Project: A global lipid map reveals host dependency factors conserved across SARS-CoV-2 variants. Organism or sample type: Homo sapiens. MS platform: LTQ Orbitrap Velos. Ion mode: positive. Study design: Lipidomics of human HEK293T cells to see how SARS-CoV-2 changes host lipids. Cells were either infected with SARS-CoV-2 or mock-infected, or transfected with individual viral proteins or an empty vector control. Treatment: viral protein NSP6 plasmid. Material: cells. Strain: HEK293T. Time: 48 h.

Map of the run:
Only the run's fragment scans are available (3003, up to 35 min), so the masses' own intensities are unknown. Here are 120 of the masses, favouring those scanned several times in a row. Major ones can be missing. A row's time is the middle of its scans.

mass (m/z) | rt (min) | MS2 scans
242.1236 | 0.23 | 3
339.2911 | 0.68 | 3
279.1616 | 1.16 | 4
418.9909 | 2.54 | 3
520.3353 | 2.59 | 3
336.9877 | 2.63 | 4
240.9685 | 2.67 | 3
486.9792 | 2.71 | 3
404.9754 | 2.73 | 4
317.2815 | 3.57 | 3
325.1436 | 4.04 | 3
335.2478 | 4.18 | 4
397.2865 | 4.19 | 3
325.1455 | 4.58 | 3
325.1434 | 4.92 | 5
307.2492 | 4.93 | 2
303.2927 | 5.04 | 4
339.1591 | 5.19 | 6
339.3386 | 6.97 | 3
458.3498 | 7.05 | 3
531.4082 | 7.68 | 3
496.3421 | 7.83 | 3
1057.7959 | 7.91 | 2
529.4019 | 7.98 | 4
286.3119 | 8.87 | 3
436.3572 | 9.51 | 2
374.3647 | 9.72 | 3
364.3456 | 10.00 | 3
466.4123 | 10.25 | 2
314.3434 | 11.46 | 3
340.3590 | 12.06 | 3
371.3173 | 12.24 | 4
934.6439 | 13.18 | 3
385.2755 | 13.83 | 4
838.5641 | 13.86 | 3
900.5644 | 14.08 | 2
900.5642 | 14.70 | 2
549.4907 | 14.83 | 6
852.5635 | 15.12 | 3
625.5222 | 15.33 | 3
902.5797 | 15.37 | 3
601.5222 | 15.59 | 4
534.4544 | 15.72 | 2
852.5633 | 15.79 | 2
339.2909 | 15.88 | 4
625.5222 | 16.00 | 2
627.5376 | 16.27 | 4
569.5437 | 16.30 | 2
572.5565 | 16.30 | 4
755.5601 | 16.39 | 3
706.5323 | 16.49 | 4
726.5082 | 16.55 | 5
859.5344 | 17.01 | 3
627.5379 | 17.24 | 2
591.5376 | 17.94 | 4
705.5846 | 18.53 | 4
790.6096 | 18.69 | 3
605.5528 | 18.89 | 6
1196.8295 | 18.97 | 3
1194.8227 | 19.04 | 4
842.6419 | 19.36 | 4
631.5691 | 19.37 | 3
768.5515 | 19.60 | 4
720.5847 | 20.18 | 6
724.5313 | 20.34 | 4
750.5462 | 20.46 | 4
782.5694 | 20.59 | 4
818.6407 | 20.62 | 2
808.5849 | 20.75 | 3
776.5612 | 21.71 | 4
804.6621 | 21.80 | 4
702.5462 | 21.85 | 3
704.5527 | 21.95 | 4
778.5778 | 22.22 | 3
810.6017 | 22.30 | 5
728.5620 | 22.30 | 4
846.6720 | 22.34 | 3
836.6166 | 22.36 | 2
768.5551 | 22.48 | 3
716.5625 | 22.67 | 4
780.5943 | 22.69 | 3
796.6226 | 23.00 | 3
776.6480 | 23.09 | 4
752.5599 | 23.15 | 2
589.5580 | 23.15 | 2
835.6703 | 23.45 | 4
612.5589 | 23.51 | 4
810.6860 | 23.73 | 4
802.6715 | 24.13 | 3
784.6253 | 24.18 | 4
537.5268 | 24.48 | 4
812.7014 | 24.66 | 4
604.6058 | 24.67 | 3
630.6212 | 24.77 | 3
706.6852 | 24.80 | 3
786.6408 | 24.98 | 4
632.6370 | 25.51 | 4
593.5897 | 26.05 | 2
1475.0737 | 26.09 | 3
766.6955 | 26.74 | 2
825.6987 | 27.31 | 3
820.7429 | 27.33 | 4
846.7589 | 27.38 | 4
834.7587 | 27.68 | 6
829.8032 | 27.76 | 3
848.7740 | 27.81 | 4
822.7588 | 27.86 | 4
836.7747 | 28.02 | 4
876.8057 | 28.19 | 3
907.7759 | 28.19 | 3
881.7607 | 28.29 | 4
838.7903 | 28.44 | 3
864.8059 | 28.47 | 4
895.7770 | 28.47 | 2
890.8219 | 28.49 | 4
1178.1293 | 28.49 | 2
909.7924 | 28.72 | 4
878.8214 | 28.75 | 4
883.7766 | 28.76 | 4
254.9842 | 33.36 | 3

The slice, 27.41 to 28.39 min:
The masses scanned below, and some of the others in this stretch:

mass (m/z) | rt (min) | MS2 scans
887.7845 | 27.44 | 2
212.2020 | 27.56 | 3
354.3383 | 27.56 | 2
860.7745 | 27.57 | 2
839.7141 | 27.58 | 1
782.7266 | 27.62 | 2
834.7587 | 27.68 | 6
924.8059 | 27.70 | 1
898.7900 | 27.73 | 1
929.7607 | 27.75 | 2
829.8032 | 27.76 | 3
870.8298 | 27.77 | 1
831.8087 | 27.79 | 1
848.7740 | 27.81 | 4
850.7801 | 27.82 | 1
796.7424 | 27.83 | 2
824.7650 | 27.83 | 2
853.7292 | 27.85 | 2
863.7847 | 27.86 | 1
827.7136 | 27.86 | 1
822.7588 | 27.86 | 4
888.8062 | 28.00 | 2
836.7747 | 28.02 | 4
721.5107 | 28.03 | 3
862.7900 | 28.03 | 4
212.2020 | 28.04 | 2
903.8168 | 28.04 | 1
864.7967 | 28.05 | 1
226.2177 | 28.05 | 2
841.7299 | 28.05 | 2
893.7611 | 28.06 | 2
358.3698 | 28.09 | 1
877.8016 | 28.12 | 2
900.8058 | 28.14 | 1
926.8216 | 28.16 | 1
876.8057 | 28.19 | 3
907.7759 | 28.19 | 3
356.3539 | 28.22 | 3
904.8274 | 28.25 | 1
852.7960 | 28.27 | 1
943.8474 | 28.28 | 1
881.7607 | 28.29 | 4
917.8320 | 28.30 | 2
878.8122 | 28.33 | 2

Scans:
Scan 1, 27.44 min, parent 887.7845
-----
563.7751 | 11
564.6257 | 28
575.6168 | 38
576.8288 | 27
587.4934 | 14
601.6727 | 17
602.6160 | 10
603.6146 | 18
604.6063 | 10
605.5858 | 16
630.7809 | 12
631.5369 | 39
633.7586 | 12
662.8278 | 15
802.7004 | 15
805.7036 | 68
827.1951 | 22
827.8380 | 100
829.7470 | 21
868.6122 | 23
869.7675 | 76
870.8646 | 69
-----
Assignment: Ion formula C55H103N2O6+; adduct and structure open. Another ion of the same compound would help confirm this.

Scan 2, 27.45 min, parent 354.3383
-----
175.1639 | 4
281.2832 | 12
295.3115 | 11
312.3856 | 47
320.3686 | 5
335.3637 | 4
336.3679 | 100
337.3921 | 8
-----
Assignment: Ion formula probably C22H44NO2+. Much of the strong signal is not assigned to this ion.

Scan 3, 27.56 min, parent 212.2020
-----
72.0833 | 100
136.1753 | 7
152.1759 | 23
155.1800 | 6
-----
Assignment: Ion formula probably C13H26NO+. Much of the strong signal is not assigned to this ion.

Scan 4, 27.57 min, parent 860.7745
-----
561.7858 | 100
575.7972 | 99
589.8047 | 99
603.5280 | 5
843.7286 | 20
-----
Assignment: Ion formula probably C54H102NO6+. Much of the strong signal is not assigned to this ion.

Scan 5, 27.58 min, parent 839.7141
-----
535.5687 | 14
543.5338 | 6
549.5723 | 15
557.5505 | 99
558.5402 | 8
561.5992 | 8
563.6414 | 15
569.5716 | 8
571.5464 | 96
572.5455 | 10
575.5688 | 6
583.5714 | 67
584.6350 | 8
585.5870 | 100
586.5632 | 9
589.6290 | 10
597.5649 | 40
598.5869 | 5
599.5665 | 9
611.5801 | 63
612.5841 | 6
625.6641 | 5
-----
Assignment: Ion formula probably C52H96NaO6+.
Annotated peaks:
- m/z 561.5992 C39H77O+
- m/z 583.5714 C37H75O4+
- m/z 585.5870 C37H77O4+
- m/z 597.5649 C41H73O2+
- m/z 611.5801 C42H75O2+

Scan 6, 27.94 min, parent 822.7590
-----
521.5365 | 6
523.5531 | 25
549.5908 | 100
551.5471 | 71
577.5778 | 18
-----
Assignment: Ion formula C51H100NO6+; adduct and structure open. This scan alone may not settle the call.

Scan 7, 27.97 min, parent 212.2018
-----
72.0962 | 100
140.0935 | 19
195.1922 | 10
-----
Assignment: Ion formula probably C13H26NO+. Much of the strong signal is not assigned to this ion.

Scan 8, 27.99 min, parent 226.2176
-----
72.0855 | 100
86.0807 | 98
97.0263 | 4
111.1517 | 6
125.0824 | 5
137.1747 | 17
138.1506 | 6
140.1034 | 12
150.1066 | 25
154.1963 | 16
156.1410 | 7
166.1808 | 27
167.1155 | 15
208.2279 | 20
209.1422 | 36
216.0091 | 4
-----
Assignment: Ion formula probably C14H28NO+. This scan alone may not settle the call. Much of the strong signal is not assigned to this ion.

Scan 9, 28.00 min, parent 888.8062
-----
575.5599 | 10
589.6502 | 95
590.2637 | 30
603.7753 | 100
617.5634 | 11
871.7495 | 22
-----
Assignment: Ion formula probably C56H106NO6+.

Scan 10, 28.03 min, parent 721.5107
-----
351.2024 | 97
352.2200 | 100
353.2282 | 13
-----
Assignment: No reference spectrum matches. Tentative formulas, best first: C38H73O12+, score 0.13.

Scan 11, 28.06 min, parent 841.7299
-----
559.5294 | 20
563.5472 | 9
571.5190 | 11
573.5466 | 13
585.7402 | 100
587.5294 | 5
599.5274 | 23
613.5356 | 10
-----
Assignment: Ion formula C52H98NaO6+; adduct and structure open. This scan alone may not settle the call. Much of the strong signal is not assigned to this ion.

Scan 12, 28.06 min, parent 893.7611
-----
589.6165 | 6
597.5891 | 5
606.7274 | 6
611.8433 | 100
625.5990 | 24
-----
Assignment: Ion formula probably C56H102NaO6+. This scan alone may not settle the call. Much of the strong signal is not assigned to this ion.

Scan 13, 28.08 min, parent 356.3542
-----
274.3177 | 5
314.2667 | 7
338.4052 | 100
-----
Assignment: Ion formula C22H46NO2+; adduct and structure open. Much of the strong signal is not assigned to this ion.

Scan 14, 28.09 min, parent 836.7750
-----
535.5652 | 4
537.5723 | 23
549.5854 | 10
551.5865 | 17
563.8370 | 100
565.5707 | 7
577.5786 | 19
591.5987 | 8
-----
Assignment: Ion formula probably C52H102NO6+. This scan alone may not settle the call. Much of the strong signal is not assigned to this ion.

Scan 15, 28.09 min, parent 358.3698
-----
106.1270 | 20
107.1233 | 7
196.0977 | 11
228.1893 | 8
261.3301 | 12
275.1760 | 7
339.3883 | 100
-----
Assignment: Ion formula probably C22H48NO2+.

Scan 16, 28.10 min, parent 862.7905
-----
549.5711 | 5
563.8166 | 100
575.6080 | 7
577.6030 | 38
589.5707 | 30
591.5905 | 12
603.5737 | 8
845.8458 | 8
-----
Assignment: Ion formula probably C54H104NO6+. This scan alone may not settle the call. Much of the strong signal is not assigned to this ion.

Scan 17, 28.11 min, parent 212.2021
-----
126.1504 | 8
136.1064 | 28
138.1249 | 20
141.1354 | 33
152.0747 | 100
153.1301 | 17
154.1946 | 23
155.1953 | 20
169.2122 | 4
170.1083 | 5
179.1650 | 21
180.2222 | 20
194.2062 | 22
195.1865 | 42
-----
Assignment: Ion formula probably C13H26NO+. This scan alone may not settle the call. Much of the strong signal is not assigned to this ion.

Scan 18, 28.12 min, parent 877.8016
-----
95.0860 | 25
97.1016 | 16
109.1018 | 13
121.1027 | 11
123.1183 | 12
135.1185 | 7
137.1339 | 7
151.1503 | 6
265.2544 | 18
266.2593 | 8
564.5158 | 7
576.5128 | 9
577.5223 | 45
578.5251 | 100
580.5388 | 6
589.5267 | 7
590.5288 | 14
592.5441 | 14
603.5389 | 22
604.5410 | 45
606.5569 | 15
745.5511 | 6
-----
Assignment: Ion formula probably C54H105N2O6+. Another ion of the same compound would help confirm this. Confidence 0.80.
Annotated peaks:
- m/z 95.0860 C7H11+
- m/z 97.1016 C7H13+
- m/z 109.1018 C8H13+
- m/z 121.1027 C9H13+
- m/z 123.1183 C9H15+
- m/z 135.1185 C10H15+
- m/z 137.1339 C10H17+
- m/z 265.2544 C18H33O+
- m/z 577.5223 C37H69O4+
- m/z 590.5288 C38H70O4+•
- m/z 603.5389 C39H71O4+

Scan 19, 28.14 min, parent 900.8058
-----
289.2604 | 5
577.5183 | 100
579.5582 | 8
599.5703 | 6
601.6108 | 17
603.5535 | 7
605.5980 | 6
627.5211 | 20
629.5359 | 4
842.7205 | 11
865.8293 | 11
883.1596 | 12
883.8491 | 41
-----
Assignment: Ion formula probably C57H106NO6+.

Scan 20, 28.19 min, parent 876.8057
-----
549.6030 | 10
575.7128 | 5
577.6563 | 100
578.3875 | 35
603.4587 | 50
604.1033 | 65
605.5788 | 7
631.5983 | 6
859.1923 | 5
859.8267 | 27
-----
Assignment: Ion formula probably C55H106NO6+. Much of the strong signal is not assigned to this ion.

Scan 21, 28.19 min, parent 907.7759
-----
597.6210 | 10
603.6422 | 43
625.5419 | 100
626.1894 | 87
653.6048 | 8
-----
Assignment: Ion formula C57H104NaO6+; adduct and structure open. This scan alone may not settle the call.

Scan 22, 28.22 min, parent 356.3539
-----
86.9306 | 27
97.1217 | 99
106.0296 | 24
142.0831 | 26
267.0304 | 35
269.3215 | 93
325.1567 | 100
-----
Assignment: Ion formula C22H46NO2+; adduct and structure open.

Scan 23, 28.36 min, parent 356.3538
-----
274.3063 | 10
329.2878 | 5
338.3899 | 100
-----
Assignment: Ion formula C22H46NO2+; adduct and structure open. Much of the strong signal is not assigned to this ion.

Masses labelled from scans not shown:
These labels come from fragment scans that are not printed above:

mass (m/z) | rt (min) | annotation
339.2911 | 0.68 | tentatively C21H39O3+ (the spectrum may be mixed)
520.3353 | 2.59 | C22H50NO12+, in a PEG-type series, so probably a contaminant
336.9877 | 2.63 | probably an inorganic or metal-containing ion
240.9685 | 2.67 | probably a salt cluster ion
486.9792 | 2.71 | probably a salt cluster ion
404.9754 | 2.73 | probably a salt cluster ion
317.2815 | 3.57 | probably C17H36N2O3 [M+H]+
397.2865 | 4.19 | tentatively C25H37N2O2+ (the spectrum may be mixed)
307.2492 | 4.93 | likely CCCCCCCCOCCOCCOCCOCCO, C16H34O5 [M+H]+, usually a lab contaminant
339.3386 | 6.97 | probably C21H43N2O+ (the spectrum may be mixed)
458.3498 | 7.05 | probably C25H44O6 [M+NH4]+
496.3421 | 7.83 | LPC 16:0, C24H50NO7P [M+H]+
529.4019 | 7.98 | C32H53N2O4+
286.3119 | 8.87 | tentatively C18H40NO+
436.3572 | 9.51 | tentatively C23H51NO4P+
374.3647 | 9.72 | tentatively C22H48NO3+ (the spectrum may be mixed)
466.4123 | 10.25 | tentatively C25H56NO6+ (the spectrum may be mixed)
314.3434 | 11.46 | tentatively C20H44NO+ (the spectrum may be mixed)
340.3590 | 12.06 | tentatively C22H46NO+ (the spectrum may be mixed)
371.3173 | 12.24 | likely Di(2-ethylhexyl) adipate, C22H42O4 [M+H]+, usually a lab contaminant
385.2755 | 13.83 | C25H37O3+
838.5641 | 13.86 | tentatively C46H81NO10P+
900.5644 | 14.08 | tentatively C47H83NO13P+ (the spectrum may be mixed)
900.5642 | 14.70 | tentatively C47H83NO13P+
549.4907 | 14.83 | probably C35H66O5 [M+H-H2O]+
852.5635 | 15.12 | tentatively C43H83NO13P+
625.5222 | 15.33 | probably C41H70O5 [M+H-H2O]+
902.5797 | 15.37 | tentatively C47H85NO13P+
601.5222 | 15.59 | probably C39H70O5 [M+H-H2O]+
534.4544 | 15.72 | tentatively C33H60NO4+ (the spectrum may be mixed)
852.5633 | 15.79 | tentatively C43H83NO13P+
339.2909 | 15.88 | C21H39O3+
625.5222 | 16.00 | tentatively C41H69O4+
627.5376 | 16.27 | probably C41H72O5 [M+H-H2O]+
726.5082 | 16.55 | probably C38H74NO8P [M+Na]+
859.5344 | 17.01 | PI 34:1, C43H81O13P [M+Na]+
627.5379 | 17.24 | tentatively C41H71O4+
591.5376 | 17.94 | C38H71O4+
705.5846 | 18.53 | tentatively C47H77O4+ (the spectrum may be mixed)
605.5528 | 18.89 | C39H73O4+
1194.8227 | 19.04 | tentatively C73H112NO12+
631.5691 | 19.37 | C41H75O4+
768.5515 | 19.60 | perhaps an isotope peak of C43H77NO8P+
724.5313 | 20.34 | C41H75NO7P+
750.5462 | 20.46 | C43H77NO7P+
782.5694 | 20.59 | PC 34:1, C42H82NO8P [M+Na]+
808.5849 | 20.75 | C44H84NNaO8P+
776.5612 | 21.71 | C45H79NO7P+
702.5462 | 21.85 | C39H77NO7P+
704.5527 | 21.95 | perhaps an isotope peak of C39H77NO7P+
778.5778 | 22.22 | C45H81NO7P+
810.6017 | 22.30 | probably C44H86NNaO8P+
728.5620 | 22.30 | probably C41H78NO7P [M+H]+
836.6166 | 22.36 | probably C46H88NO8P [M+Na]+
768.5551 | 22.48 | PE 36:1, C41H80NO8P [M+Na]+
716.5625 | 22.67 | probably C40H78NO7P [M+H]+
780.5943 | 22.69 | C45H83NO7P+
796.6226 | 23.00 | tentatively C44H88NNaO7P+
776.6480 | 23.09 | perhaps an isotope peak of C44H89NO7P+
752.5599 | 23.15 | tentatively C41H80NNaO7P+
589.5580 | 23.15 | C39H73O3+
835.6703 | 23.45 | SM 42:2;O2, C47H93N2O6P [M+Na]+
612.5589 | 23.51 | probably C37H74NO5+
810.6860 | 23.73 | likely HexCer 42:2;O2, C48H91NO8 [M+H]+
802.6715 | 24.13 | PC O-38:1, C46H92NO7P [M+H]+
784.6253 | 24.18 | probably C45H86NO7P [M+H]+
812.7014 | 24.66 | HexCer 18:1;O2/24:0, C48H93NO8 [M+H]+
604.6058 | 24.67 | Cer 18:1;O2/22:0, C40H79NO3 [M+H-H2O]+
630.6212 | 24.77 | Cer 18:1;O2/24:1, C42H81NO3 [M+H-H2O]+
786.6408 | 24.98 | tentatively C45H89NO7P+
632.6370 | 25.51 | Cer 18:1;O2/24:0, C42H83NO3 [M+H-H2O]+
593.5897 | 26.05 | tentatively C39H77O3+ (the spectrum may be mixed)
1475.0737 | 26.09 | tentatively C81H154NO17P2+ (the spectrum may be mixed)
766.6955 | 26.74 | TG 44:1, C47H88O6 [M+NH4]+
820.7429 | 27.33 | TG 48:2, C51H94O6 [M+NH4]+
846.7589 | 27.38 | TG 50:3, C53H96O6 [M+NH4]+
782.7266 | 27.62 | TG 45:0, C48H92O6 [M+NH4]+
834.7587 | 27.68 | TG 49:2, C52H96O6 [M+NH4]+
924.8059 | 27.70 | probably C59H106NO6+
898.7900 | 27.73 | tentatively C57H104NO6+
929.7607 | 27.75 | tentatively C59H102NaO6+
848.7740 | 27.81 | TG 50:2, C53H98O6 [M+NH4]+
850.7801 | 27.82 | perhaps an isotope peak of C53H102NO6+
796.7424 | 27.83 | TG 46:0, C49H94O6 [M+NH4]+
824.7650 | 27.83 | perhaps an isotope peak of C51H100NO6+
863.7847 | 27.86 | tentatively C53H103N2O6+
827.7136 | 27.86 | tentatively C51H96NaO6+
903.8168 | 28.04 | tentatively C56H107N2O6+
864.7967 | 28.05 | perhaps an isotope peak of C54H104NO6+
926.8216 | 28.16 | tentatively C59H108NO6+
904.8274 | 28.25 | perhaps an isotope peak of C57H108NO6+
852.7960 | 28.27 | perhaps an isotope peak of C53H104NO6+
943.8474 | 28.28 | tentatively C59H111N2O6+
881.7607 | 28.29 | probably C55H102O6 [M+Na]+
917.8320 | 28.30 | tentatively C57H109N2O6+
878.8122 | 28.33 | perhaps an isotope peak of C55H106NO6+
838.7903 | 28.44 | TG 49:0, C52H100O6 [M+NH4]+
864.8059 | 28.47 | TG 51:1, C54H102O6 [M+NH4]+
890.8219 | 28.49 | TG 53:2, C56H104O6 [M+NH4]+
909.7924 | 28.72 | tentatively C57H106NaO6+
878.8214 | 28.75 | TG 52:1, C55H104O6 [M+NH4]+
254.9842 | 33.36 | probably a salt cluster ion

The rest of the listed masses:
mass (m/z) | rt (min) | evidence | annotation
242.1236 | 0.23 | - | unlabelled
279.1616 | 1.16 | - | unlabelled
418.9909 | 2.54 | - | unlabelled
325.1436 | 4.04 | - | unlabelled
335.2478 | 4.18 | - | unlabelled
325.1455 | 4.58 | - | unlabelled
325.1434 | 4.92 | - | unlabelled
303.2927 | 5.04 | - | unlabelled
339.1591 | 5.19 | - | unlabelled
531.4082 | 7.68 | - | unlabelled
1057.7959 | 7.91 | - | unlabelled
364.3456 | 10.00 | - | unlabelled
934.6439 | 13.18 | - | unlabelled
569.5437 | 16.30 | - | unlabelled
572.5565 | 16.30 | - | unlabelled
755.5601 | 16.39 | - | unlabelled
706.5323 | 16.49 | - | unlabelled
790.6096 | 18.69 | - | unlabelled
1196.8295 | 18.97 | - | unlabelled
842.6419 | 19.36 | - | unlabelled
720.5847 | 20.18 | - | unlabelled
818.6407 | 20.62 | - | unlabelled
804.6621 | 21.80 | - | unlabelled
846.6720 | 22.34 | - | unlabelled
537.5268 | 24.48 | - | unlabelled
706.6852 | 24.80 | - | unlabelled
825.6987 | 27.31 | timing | probably [M+Na]+ of the molecule that gives 820.7429 (TG 48:2)
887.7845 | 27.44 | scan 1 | probably C55H103N2O6+
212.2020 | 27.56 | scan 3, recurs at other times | tentatively C13H26NO+ (the spectrum may be mixed) (perhaps background, or a peak's tail)
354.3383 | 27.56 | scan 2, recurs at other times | tentatively C22H44NO2+ (the spectrum may be mixed) (perhaps background, or a peak's tail)
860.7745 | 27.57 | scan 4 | tentatively C54H102NO6+ (the spectrum may be mixed)
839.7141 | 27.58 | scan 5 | tentatively C52H96NaO6+
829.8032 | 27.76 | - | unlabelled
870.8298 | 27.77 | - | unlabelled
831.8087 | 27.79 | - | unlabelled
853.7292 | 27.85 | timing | probably [M+Na]+ of the molecule that gives 848.7740 (TG 50:2)
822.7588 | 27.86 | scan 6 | probably C51H100NO6+
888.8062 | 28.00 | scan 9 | tentatively C56H106NO6+
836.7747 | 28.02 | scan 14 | tentatively C52H102NO6+ (the spectrum may be mixed)
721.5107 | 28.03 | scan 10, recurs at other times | unlabelled (perhaps background, or a peak's tail)
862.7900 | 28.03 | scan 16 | tentatively C54H104NO6+ (the spectrum may be mixed)
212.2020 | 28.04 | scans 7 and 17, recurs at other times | tentatively C13H26NO+ (the spectrum may be mixed) (perhaps background, or a peak's tail)
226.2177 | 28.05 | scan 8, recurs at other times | tentatively C14H28NO+ (the spectrum may be mixed) (perhaps background, or a peak's tail)
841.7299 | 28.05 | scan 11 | probably C52H98NaO6+ (the spectrum may be mixed)
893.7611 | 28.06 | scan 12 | tentatively C56H102NaO6+ (the spectrum may be mixed)
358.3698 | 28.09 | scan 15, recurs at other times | tentatively C22H48NO2+ (perhaps background, or a peak's tail)
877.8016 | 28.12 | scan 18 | tentatively C54H105N2O6+
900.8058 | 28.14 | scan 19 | tentatively C57H106NO6+
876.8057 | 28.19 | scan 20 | tentatively C55H106NO6+ (the spectrum may be mixed)
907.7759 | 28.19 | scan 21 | probably C57H104NaO6+
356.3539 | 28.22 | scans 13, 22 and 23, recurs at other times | probably C22H46NO2+ (the spectrum may be mixed) (perhaps background, or a peak's tail)
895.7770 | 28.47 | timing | probably [M+Na]+ of the molecule that gives 890.8219 (TG 53:2)
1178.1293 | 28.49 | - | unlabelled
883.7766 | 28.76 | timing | probably [M+Na]+ of the molecule that gives 878.8214 (TG 52:1)

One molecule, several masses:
- At 27.33 min, 2 masses probably come from one molecule, TG 48:2 (C51H94O6): 820.7429 [M+NH4]+ and 825.6987 [M+Na]+.
- At 27.81 min, 2 masses probably come from one molecule, TG 50:2 (C53H98O6): 848.7740 [M+NH4]+ and 853.7292 [M+Na]+.
- At 28.49 min, 2 masses probably come from one molecule, TG 53:2 (C56H104O6): 890.8219 [M+NH4]+ and 895.7770 [M+Na]+.
- At 28.75 min, 2 masses probably come from one molecule, TG 52:1 (C55H104O6): 878.8214 [M+NH4]+ and 883.7766 [M+Na]+.